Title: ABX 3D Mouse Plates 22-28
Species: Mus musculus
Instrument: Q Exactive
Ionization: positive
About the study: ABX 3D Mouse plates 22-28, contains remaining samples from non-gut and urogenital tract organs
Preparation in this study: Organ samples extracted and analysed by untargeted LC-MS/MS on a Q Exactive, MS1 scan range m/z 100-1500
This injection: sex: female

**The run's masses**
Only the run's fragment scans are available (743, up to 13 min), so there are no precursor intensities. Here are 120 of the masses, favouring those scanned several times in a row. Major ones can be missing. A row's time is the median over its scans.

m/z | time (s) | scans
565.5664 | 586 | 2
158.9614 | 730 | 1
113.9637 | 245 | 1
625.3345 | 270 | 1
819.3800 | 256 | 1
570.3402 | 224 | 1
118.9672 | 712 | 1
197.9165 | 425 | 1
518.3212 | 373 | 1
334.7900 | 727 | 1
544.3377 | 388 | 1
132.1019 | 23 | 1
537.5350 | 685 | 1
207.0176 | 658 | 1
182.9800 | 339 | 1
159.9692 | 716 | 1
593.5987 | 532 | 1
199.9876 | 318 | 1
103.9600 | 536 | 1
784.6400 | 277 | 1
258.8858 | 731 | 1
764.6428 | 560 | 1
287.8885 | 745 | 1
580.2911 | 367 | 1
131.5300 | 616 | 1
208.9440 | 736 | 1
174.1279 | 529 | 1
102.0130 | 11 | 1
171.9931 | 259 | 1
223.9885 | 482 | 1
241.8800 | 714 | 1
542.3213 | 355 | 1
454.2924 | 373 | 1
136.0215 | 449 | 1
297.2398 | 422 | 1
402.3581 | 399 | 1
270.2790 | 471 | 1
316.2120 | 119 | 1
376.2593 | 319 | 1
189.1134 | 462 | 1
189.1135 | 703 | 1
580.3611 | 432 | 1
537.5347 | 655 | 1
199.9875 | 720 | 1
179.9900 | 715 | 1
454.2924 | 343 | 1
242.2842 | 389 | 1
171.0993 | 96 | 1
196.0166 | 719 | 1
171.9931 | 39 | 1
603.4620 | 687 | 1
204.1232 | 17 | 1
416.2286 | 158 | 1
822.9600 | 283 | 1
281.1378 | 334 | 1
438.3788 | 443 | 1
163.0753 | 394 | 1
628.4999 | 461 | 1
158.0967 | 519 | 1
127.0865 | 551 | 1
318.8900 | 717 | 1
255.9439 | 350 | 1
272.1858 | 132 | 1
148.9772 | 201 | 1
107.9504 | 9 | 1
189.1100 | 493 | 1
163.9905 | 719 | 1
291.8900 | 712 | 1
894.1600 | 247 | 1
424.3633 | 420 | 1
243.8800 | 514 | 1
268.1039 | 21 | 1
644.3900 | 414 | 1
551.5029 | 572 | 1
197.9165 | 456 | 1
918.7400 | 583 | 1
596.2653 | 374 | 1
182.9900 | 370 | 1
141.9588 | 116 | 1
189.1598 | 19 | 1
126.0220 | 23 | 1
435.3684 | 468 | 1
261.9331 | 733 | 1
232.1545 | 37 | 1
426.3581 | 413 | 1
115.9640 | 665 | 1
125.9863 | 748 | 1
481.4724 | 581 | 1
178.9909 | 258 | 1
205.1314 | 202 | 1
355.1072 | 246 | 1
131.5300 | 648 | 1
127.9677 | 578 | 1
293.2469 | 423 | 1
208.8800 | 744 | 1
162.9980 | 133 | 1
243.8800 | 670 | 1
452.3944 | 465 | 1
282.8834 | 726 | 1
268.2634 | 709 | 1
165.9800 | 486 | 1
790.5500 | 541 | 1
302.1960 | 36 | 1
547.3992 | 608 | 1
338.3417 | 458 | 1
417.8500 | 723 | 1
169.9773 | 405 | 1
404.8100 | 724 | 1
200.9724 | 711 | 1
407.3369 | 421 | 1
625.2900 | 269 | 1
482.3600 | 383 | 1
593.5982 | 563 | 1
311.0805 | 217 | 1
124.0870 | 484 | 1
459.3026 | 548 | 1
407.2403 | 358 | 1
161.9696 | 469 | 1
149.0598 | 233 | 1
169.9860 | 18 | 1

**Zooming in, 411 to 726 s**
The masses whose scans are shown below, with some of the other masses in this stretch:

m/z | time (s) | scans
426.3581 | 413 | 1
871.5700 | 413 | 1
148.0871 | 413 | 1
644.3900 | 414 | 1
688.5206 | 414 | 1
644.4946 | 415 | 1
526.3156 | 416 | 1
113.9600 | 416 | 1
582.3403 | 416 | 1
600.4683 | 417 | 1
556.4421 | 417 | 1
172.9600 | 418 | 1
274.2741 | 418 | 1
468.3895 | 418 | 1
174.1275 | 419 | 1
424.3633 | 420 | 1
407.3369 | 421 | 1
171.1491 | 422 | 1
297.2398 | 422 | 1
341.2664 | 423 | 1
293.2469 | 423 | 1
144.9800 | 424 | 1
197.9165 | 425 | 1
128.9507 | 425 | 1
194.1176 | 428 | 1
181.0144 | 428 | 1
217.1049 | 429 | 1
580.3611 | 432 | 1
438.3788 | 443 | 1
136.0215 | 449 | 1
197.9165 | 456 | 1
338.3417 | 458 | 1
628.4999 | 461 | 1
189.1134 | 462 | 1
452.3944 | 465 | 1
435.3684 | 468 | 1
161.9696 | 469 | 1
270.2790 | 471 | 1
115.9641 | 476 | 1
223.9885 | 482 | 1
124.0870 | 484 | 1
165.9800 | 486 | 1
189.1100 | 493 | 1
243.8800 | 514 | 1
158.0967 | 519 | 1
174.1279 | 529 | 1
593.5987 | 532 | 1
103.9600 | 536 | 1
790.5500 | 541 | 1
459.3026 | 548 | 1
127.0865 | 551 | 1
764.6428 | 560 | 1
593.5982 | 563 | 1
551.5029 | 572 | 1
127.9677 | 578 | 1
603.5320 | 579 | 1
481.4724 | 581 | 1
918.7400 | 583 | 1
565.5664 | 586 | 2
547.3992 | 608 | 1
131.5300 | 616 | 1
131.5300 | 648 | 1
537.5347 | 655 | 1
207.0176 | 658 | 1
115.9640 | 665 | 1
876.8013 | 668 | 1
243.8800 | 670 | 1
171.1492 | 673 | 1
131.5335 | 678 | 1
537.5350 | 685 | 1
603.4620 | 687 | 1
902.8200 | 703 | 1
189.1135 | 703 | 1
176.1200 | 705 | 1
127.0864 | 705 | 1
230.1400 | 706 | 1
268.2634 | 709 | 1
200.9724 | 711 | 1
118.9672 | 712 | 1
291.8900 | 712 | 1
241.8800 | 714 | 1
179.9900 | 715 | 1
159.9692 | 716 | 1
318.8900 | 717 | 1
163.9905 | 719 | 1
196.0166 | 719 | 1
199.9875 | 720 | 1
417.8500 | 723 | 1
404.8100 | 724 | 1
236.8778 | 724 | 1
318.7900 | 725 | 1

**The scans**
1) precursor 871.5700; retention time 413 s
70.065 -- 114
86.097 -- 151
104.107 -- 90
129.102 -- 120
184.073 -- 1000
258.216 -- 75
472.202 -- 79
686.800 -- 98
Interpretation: Low-mass fragments fit 129.102 C6H13N2O+, 104.107 C5H14NO+, 86.097 C5H12N+, 70.065 C4H8N+. Formula: undetermined. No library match.

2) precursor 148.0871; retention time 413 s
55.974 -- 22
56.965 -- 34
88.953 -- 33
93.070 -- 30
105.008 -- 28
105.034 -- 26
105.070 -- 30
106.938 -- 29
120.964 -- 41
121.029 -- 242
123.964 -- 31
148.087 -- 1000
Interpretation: Ion formula C8H10N3+; adduct and structure open. A better scan would help confirm this.

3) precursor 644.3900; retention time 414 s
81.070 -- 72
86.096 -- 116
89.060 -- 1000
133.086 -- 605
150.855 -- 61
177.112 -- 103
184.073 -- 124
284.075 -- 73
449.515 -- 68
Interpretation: Ion formula C31H60NNaO9P+; adduct and structure open. Estimated probability 0.92. Class: Glycerophospholipids. A better scan would help confirm this.
Assigned peaks: m/z 86.096 C5H12N+; m/z 81.070 C6H9+

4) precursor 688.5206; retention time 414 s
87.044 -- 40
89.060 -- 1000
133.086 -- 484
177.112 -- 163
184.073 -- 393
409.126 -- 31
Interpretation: Low-mass fragments fit 133.086 C6H13O3+, 89.060 C4H9O2+. Commonly read as 133.086 (polyethylene glycol unit), 89.060 (polyethylene glycol unit), though other structures fit. Formula: undetermined. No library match.

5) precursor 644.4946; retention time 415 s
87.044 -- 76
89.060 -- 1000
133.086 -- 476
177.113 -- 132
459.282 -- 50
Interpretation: C32H70NO11+; most likely C32H66O11 as [M+NH4]+. No structure assigned. Estimated probability 0.89. Class: Organooxygen compounds.
Assigned peaks: m/z 459.282 C20H43O11+; m/z 177.113 C8H17O4+; m/z 133.086 C6H13O3+; m/z 89.060 C4H9O2+; m/z 87.044 C4H7O2+
Structure candidates for C32H66O11 [M+NH4]+, most likely first: CCCCCCCCCCCCOCCOCCOCCOCCOCCOCCOCCOCCOCCOCCO: 0.37; CC(C)CC(C)CC(CC(C)C)OCCOCCOCCOCCOCCOCCOCCOCCOCCOCCO: 0.06; CCCCCCCCCCC(C)OCCOCCOCCOCCOCCOCCOCCOCCOCCOCCO (in silico): 0.04; none of these: 0.53

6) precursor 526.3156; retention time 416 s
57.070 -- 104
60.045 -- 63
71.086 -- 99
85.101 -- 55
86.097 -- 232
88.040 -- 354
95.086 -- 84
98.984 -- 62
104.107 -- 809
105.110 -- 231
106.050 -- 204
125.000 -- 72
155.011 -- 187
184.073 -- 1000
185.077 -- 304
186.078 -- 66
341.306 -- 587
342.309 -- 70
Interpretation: A weak lead: LPS 18:0, C24H48NO9P, [M+H]+. Estimated probability 0.66.
Assigned peaks: m/z 341.306 C21H41O3+; m/z 184.073 C5H15NO4P+; m/z 155.011 C3H8O5P+; m/z 125.000 C2H6O4P+; m/z 106.050 C3H8NO3+; m/z 104.107 C5H14NO+; m/z 98.984 H4O4P+; m/z 95.086 C7H11+; m/z 88.040 C3H6NO2+; m/z 86.097 C5H12N+; m/z 85.101 C6H13+; m/z 71.086 C5H11+; m/z 60.045 C2H6NO+; m/z 57.070 C4H9+

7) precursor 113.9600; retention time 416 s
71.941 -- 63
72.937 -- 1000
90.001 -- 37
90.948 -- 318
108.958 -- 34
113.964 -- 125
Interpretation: Likely inorganic or metal-containing ion. Estimated probability 0.80.

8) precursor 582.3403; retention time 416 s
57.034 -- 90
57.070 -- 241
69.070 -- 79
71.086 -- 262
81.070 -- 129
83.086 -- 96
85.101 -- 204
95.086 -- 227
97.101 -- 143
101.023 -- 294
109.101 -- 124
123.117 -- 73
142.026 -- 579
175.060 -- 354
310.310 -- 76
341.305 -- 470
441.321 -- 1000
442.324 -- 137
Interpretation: A weak lead: PE 22:1;O2, C27H52NO10P, [M+H]+. Estimated probability 0.89.
Assigned peaks: m/z 441.321 C25H45O6+; m/z 341.305 C21H41O3+; m/z 310.310 C20H40NO+; m/z 175.060 C7H11O5+; m/z 142.026 C2H9NO4P+; m/z 123.117 C9H15+; m/z 109.101 C8H13+; m/z 101.023 C4H5O3+; m/z 97.101 C7H13+; m/z 95.086 C7H11+; m/z 85.101 C6H13+; m/z 83.086 C6H11+; m/z 81.070 C6H9+; m/z 71.086 C5H11+; m/z 69.070 C5H9+; m/z 57.070 C4H9+; m/z 57.034 C3H5O+

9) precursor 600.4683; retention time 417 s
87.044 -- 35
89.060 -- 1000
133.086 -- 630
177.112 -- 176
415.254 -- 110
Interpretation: [M+NH4]+ of C30H62O10; probably Polidocanol, CCCCCCCCCCCCOCCOCCOCCOCCOCCOCCOCCOCCOCCO or a near isomer. Estimated probability 0.86. Class: Organooxygen compounds.
Assigned peaks: m/z 415.254 C18H39O10+; m/z 177.112 C8H17O4+; m/z 133.086 C6H13O3+; m/z 89.060 C4H9O2+

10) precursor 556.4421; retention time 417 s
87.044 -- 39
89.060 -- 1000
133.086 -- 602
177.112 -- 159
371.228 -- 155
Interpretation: [M+NH4]+ of C28H58O9; probably Octaethylene glycol monododecyl ether, CCCCCCCCCCCCOCCOCCOCCOCCOCCOCCOCCOCCO or a near isomer. Estimated probability 0.75. Class: Organooxygen compounds.
Assigned peaks: m/z 371.228 C16H35O9+; m/z 177.112 C8H17O4+; m/z 133.086 C6H13O3+; m/z 89.060 C4H9O2+

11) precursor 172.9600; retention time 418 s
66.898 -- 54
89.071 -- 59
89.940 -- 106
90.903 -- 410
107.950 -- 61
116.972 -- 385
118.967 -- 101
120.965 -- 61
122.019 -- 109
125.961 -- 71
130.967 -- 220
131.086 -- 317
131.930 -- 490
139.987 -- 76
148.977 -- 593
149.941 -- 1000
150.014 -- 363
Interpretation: Likely inorganic or metal-containing ion. Estimated probability 0.80.

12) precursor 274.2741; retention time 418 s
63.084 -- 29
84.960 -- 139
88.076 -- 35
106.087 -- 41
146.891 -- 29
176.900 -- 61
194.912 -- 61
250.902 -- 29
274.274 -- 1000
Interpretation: Tentative composition C16H36NO2+.

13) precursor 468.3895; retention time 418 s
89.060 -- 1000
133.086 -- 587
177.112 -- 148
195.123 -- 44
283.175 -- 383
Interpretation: C24H54NO7+; most likely C24H50O7 as [M+NH4]+. No structure assigned. Estimated probability 0.84. Class: Organooxygen compounds.
Assigned peaks: m/z 283.175 C12H27O7+; m/z 195.123 C8H19O5+
Structure candidates for C24H50O7 [M+NH4]+, most likely first: Hexaethylene glycol monododecyl ether, CCCCCCCCCCCCOCCOCCOCCOCCOCCOCCO: 0.38; CCCCCCCCCCC(C)OCCOCCOCCOCCOCCOCCO (in silico): 0.05; none of these: 0.57

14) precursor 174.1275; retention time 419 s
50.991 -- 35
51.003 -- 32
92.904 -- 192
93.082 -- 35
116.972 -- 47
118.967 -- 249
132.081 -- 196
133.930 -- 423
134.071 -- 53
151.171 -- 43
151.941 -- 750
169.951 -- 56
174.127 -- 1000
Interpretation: Tentative composition C12H16N+. A better scan would help confirm this. Some main peaks are unassigned, so the spectrum may be mixed.

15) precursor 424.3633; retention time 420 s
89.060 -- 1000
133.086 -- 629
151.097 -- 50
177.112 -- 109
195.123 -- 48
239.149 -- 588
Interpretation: [M+NH4]+ of C22H46O6; probably Laureth-5, CCCCCCCCCCCCOCCOCCOCCOCCOCCO or a near isomer. Estimated probability 0.78. Class: Organooxygen compounds.
Assigned peaks: m/z 239.149 C10H23O6+; m/z 195.123 C8H19O5+; m/z 151.097 C6H15O4+
Structure candidates for C22H46O6 [M+NH4]+, most likely first: Laureth-5, CCCCCCCCCCCCOCCOCCOCCOCCOCCO: 0.49; CCCCCCCCCCC(C)OCCOCCOCCOCCOCCO: 0.17; CCCCCCCCCC(CC)OCCOCCOCCOCCOCCO: 0.09; CCCCCCCC(CCCC)OCCOCCOCCOCCOCCO: 0.04; none of these: 0.21

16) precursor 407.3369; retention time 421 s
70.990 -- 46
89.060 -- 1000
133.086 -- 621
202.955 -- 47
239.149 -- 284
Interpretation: Elutes with scan 15, and together they fit one molecule, C22H46O6, as [M+NH4]+ there and [M+H]+ here. [M+H]+ of C22H46O6; probably Laureth-5, CCCCCCCCCCCCOCCOCCOCCOCCOCCO or a near isomer. Estimated probability 0.74.
Assigned peaks: m/z 239.149 C10H23O6+

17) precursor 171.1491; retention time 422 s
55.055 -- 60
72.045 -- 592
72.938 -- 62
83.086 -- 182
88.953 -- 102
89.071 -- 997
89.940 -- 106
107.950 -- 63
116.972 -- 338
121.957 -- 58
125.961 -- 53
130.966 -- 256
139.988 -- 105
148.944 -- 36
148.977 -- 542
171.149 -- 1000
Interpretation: [M+H]+ of C9H18N2O; a weak lead is 3-Cyclohexyl-1,1-dimethylurea, CN(C)C(=O)NC1CCCCC1 or something close to it. Estimated probability 0.51.
Assigned peaks: m/z 171.149 C9H19N2O+ (precursor); m/z 89.071 C3H9N2O+ loss of C6H10; m/z 83.086 C6H11+ loss of C3H8N2O; m/z 72.045 C3H6NO+ loss of C6H13N; m/z 55.055 C4H7+
Structure candidates for C9H18N2O [M+H]+, most likely first: 3-Cyclohexyl-1,1-dimethylurea, CN(C)C(=O)NC1CCCCC1: 0.47; none of these: 0.53

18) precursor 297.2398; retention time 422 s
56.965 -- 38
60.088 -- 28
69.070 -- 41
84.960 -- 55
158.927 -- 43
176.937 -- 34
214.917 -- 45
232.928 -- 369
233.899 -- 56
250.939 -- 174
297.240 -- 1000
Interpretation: Likely inorganic or metal-containing ion. Estimated probability 0.80.

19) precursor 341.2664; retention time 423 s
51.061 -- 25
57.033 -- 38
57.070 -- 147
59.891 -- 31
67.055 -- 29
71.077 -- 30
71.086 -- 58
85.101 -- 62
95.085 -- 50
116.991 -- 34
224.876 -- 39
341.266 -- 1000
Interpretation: [M+Na]+ of C18H38O4; a weak lead is Triethylene Glycol Monododecyl Ether, CCCCCCCCCCCCOCCOCCOCCO or something close to it. This ion alone may not settle the call. Estimated probability 0.65.
Assigned peaks: m/z 341.266 C18H38NaO4+ (precursor); m/z 95.085 C7H11+; m/z 85.101 C6H13+; m/z 71.086 C5H11+; m/z 67.055 C5H7+; m/z 57.070 C4H9+; m/z 57.033 C3H5O+

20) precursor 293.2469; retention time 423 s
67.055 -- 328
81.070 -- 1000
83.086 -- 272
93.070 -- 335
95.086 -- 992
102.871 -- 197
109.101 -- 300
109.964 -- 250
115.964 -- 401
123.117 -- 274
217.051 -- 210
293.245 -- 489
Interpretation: Likely the lipid FA 18:3 methyl ester (C19H32O2, [M+H]+). Estimated probability 0.70.
Assigned peaks: m/z 293.245 C19H33O2+ (precursor); m/z 123.117 C9H15+; m/z 109.101 C8H13+; m/z 95.086 C7H11+; m/z 93.070 C7H9+; m/z 83.086 C6H11+; m/z 81.070 C6H9+; m/z 67.055 C5H7+

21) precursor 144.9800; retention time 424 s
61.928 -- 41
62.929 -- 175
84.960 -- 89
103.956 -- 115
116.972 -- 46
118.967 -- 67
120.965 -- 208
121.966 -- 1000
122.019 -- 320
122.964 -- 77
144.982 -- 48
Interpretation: Likely inorganic or metal-containing ion. Estimated probability 0.80.

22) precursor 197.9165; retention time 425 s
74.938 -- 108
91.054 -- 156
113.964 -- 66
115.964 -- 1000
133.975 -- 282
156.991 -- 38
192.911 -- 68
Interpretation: Likely inorganic or metal-containing ion. Estimated probability 0.80.

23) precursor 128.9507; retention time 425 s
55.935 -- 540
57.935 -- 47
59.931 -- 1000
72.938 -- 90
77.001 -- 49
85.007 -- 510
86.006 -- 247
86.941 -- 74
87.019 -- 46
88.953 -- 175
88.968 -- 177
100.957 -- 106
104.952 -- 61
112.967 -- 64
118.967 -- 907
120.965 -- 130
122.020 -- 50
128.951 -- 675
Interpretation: Likely inorganic or metal-containing ion. Estimated probability 0.80.

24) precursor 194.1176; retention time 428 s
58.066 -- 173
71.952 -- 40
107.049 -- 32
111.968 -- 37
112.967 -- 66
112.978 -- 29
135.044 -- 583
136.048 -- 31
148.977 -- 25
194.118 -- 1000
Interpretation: C11H16NO2+; most likely C11H16NO2 as [M]+. No structure assigned. Estimated probability 0.79.
Assigned peaks: m/z 194.118 C11H16NO2+ (precursor); m/z 135.044 C8H7O2+ loss of C3H9N; m/z 107.049 C7H7O+ loss of C4H9NO; m/z 58.066 C3H8N+
Structure candidates for C11H16NO2 [M]+, most likely first: (4-carboxyphenyl)methyl-trimethylazanium, C[N+](C)(C)Cc1ccc(C(=O)O)cc1: 0.48; (3-carboxyphenyl)methyl-trimethylazanium, C[N+](C)(C)Cc1cccc(C(=O)O)c1: 0.03; none of these: 0.49

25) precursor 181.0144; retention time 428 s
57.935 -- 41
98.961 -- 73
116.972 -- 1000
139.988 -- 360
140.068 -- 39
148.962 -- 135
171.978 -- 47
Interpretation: Likely inorganic or metal-containing ion. Estimated probability 0.80.

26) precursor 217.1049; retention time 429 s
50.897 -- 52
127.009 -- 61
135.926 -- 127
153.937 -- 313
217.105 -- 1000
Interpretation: Likely inorganic or metal-containing ion. A better scan would help confirm this. Estimated probability 0.78.

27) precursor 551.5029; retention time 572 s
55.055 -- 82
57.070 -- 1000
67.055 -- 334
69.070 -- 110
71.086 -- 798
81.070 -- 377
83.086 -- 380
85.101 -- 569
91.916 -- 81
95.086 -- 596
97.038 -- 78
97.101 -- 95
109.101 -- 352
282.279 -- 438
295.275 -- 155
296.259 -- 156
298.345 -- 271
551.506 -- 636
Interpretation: Tentative composition C35H67O4+.
Assigned peaks: m/z 551.506 C35H67O4+ (precursor); m/z 109.101 C8H13+; m/z 97.101 C7H13+; m/z 95.086 C7H11+; m/z 85.101 C6H13+; m/z 83.086 C6H11+; m/z 81.070 C6H9+; m/z 71.086 C5H11+; m/z 69.070 C5H9+; m/z 67.055 C5H7+; m/z 57.070 C4H9+; m/z 55.055 C4H7+

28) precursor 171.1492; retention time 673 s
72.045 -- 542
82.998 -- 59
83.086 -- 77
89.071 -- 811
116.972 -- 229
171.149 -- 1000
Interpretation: C9H19N2O+; most likely C9H18N2O as [M+H]+. No structure assigned. Estimated probability 0.96.
Assigned peaks: m/z 171.149 C9H19N2O+ (precursor); m/z 89.071 C3H9N2O+ loss of C6H10; m/z 83.086 C6H11+ loss of C3H8N2O; m/z 72.045 C3H6NO+ loss of C6H13N
Structure candidates for C9H18N2O [M+H]+, most likely first: 3-Cyclohexyl-1,1-dimethylurea, CN(C)C(=O)NC1CCCCC1: 0.24; 3-(cyclohexylamino)propanamide, NC(=O)CCNC1CCCCC1: 0.03; none of these: 0.73

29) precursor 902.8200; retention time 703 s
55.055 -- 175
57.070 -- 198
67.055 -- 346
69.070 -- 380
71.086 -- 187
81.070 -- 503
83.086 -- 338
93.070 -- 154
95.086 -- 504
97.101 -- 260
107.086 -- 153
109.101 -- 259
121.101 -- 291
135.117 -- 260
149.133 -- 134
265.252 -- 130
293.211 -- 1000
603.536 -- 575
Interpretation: [M+NH4]+ of TG 54:3, C57H104O6 (rule-based lipid annotation).
Assigned peaks: m/z 603.536 C39H71O4+; m/z 293.211 C18H29O3+; m/z 265.252 C18H33O+; m/z 149.133 C11H17+; m/z 135.117 C10H15+; m/z 121.101 C9H13+; m/z 109.101 C8H13+; m/z 107.086 C8H11+; m/z 97.101 C7H13+; m/z 95.086 C7H11+; m/z 93.070 C7H9+; m/z 83.086 C6H11+; m/z 81.070 C6H9+; m/z 71.086 C5H11+; m/z 69.070 C5H9+; m/z 67.055 C5H7+; m/z 57.070 C4H9+; m/z 55.055 C4H7+

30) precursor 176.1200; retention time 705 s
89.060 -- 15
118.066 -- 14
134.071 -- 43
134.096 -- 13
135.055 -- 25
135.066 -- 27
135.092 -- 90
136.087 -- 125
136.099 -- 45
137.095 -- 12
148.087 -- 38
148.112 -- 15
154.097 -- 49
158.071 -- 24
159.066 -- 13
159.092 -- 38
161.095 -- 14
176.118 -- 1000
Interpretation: Ion formula C10H14N3+; adduct and structure open. Estimated probability 0.92.
Assigned peaks: m/z 176.118 C10H14N3+ (precursor); m/z 161.095 C9H11N3+•; m/z 159.092 C10H11N2+ loss of NH3; m/z 148.087 C8H10N3+ loss of C2H4; m/z 136.099 C8H12N2+•; m/z 136.087 C7H10N3+ loss of C3H4; m/z 135.092 C8H11N2+ loss of C2H3N; m/z 134.096 C9H12N+ loss of CH2N2; m/z 134.071 C7H8N3+ loss of C3H6; m/z 118.066 C8H8N+ loss of C2H6N2

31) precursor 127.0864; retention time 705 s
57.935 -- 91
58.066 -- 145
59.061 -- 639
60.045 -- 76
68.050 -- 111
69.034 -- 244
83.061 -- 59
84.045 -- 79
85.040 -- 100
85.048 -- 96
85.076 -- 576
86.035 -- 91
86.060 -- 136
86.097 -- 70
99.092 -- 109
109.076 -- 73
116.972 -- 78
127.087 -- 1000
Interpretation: C6H11N2O+; most likely C6H10N2O as [M+H]+. No structure assigned. Estimated probability 0.91.
Assigned peaks: m/z 127.087 C6H11N2O+ (precursor); m/z 109.076 C6H9N2+ loss of H2O; m/z 99.092 C5H11N2+ loss of CO; m/z 86.060 C4H8NO+ loss of C2H3N; m/z 85.076 C4H9N2+ loss of C2H2O; m/z 85.040 C3H5N2O+ loss of C3H6; m/z 84.045 C4H6NO+ loss of C2H5N; m/z 83.061 C4H7N2+ loss of C2H4O; m/z 69.034 C4H5O+ loss of C2H6N2; m/z 68.050 C4H6N+ loss of C2H5NO; m/z 60.045 C2H6NO+ loss of C4H5N; m/z 59.061 C2H7N2+ loss of C4H4O; m/z 58.066 C3H8N+ loss of C3H3NO
Structure candidates for C6H10N2O [M+H]+, most likely first: 2,4-dimethyl-4,5-dihydro-1H-pyrimidin-6-one, CC1=NC(C)CC(=O)N1: 0.45; 2-methyl-1,4,5,6-tetrahydro-1,3-diazepin-7-one, CC1=NCCCC(=O)N1: 0.06; none of these: 0.49

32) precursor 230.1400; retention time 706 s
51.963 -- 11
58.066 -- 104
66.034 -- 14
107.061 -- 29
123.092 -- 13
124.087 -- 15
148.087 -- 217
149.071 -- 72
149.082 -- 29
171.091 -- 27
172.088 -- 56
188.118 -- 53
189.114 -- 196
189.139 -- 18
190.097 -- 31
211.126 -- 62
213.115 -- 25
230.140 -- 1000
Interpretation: Ion formula C12H16N5+; adduct and structure open. Estimated probability 1.00. Class: Diazines.
Assigned peaks: m/z 230.140 C12H16N5+ (precursor); m/z 189.114 C10H13N4+ loss of C2H3N; m/z 188.118 C11H14N3+ loss of CH2N2; m/z 172.088 C10H10N3+ loss of C2H6N2; m/z 171.091 C11H11N2+ loss of CH5N3; m/z 149.082 C7H9N4+ loss of C5H7N; m/z 148.087 C8H10N3+ loss of C4H6N2; m/z 124.087 C6H10N3+; m/z 123.092 C7H11N2+; m/z 107.061 C6H7N2+; m/z 66.034 C4H4N+; m/z 58.066 C3H8N+

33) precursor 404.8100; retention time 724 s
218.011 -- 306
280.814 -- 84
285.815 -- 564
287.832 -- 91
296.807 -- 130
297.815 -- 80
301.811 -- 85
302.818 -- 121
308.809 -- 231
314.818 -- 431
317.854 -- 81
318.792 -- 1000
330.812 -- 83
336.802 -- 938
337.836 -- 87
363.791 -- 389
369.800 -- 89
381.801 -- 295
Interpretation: Likely inorganic or metal-containing ion. Estimated probability 0.80.

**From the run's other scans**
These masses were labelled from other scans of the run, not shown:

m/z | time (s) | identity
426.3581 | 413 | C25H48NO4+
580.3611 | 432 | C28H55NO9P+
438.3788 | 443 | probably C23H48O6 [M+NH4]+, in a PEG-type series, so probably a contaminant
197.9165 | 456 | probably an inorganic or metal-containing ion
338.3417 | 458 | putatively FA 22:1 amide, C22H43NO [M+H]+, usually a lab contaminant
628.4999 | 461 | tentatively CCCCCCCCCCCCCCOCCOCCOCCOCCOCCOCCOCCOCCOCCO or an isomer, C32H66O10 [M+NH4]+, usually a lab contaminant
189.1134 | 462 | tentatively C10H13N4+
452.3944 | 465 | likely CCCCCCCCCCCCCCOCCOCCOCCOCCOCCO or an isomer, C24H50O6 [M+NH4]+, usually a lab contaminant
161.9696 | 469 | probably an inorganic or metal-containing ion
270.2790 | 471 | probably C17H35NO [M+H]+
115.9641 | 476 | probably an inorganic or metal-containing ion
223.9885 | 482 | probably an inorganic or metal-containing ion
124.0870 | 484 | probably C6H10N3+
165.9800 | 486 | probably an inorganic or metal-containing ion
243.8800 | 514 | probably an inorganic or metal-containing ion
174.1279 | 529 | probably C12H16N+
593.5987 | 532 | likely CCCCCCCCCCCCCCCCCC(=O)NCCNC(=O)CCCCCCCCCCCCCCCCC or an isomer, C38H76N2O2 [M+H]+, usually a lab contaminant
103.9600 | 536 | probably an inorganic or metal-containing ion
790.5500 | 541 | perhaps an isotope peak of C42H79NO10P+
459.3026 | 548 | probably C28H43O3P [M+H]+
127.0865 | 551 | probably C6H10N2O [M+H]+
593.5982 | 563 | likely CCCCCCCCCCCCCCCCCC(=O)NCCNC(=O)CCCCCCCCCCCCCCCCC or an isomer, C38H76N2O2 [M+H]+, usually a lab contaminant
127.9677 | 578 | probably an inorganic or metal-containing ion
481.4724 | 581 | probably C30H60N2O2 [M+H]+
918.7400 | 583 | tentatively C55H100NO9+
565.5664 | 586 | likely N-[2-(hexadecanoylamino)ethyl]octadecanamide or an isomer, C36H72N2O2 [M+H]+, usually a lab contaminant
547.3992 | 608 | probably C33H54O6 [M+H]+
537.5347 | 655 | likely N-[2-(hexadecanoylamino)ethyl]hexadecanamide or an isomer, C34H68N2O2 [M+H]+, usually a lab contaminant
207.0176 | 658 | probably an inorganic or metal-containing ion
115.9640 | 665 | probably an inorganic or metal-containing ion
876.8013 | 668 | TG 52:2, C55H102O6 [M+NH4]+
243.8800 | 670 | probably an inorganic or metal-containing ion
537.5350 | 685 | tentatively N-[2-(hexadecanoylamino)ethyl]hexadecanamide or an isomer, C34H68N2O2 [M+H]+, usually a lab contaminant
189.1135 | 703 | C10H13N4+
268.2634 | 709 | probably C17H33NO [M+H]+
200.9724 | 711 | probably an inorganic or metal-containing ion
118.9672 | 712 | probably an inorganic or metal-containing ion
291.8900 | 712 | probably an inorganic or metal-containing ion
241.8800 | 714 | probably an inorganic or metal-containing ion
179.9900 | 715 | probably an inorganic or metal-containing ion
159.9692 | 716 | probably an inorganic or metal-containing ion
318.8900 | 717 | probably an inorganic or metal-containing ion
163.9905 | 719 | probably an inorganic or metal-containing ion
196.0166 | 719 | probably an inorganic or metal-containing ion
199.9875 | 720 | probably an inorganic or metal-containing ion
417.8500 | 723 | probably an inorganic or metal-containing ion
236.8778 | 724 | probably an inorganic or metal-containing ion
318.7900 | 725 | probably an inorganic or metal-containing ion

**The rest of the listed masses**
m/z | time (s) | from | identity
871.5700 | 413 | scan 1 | unassigned
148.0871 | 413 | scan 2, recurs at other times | probably C8H10N3+ (perhaps background, or a peak's tail)
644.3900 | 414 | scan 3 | probably C31H60NNaO9P+
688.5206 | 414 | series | probably a PEG-type polymer or detergent, in a series with steps of C2H4O
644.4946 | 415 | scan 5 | probably C32H66O11 [M+NH4]+, in a PEG-type series, so probably a contaminant
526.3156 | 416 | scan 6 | tentatively LPS 18:0, C24H48NO9P [M+H]+
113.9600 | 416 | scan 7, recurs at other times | probably an inorganic or metal-containing ion (perhaps background, or a peak's tail)
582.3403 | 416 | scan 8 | tentatively PE 22:1;O2, C27H52NO10P [M+H]+
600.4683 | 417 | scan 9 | likely Polidocanol or an isomer, C30H62O10 [M+NH4]+, usually a lab contaminant
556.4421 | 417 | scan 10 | likely Octaethylene glycol monododecyl ether or an isomer, C28H58O9 [M+NH4]+, usually a lab contaminant
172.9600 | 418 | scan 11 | probably an inorganic or metal-containing ion
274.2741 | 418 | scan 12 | tentatively C16H36NO2+
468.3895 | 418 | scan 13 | probably C24H50O7 [M+NH4]+, in a PEG-type series, so probably a contaminant
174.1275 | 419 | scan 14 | tentatively C12H16N+ (the spectrum may be mixed)
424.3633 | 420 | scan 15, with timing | probably [M+NH4]+ of the molecule that gives 407.3369 (likely Laureth-5 or an isomer), usually a lab contaminant
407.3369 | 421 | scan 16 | likely Laureth-5 or an isomer, C22H46O6 [M+H]+, usually a lab contaminant
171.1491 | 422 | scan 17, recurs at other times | tentatively 3-Cyclohexyl-1,1-dimethylurea or an isomer, C9H18N2O [M+H]+ (perhaps background, or a peak's tail)
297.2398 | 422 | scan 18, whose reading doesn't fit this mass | unassigned
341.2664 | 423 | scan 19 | tentatively Triethylene Glycol Monododecyl Ether or an isomer, C18H38O4 [M+Na]+, usually a lab contaminant
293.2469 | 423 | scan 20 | likely FA 18:3 methyl ester, C19H32O2 [M+H]+
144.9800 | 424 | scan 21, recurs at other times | probably an inorganic or metal-containing ion (perhaps background, or a peak's tail)
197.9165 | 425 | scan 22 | probably an inorganic or metal-containing ion
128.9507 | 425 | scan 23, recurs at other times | probably an inorganic or metal-containing ion (perhaps background, or a peak's tail)
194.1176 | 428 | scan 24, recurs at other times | probably C11H16NO2 [M]+ (perhaps background, or a peak's tail)
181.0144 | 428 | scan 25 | probably an inorganic or metal-containing ion
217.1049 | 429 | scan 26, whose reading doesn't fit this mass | unassigned
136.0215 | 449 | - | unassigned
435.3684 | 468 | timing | probably [M+H]+ of the molecule that gives 452.3944 (likely CCCCCCCCCCCCCCOCCOCCOCCOCCOCCO or an isomer), usually a lab contaminant
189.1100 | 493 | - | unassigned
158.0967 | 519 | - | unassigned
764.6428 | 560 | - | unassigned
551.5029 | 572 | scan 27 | tentatively C35H67O4+
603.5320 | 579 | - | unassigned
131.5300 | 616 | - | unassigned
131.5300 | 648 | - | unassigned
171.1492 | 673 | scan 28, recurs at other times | probably C9H18N2O [M+H]+ (perhaps background, or a peak's tail)
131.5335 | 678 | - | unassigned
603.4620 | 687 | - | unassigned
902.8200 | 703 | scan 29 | TG 54:3, C57H104O6 [M+NH4]+
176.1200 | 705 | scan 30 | C10H14N3+
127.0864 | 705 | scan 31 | probably C6H10N2O [M+H]+
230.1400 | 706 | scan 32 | C12H16N5+
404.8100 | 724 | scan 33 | probably an inorganic or metal-containing ion

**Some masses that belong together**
- At 421 s, 2 masses probably come from one molecule, likely Laureth-5 or an isomer (C22H46O6), usually a lab contaminant: 407.3369 [M+H]+ and 424.3633 [M+NH4]+.
- At 465 s, 2 masses probably come from one molecule, likely CCCCCCCCCCCCCCOCCOCCOCCOCCOCCO or an isomer (C24H50O6), usually a lab contaminant: 452.3944 [M+NH4]+ and 435.3684 [M+H]+.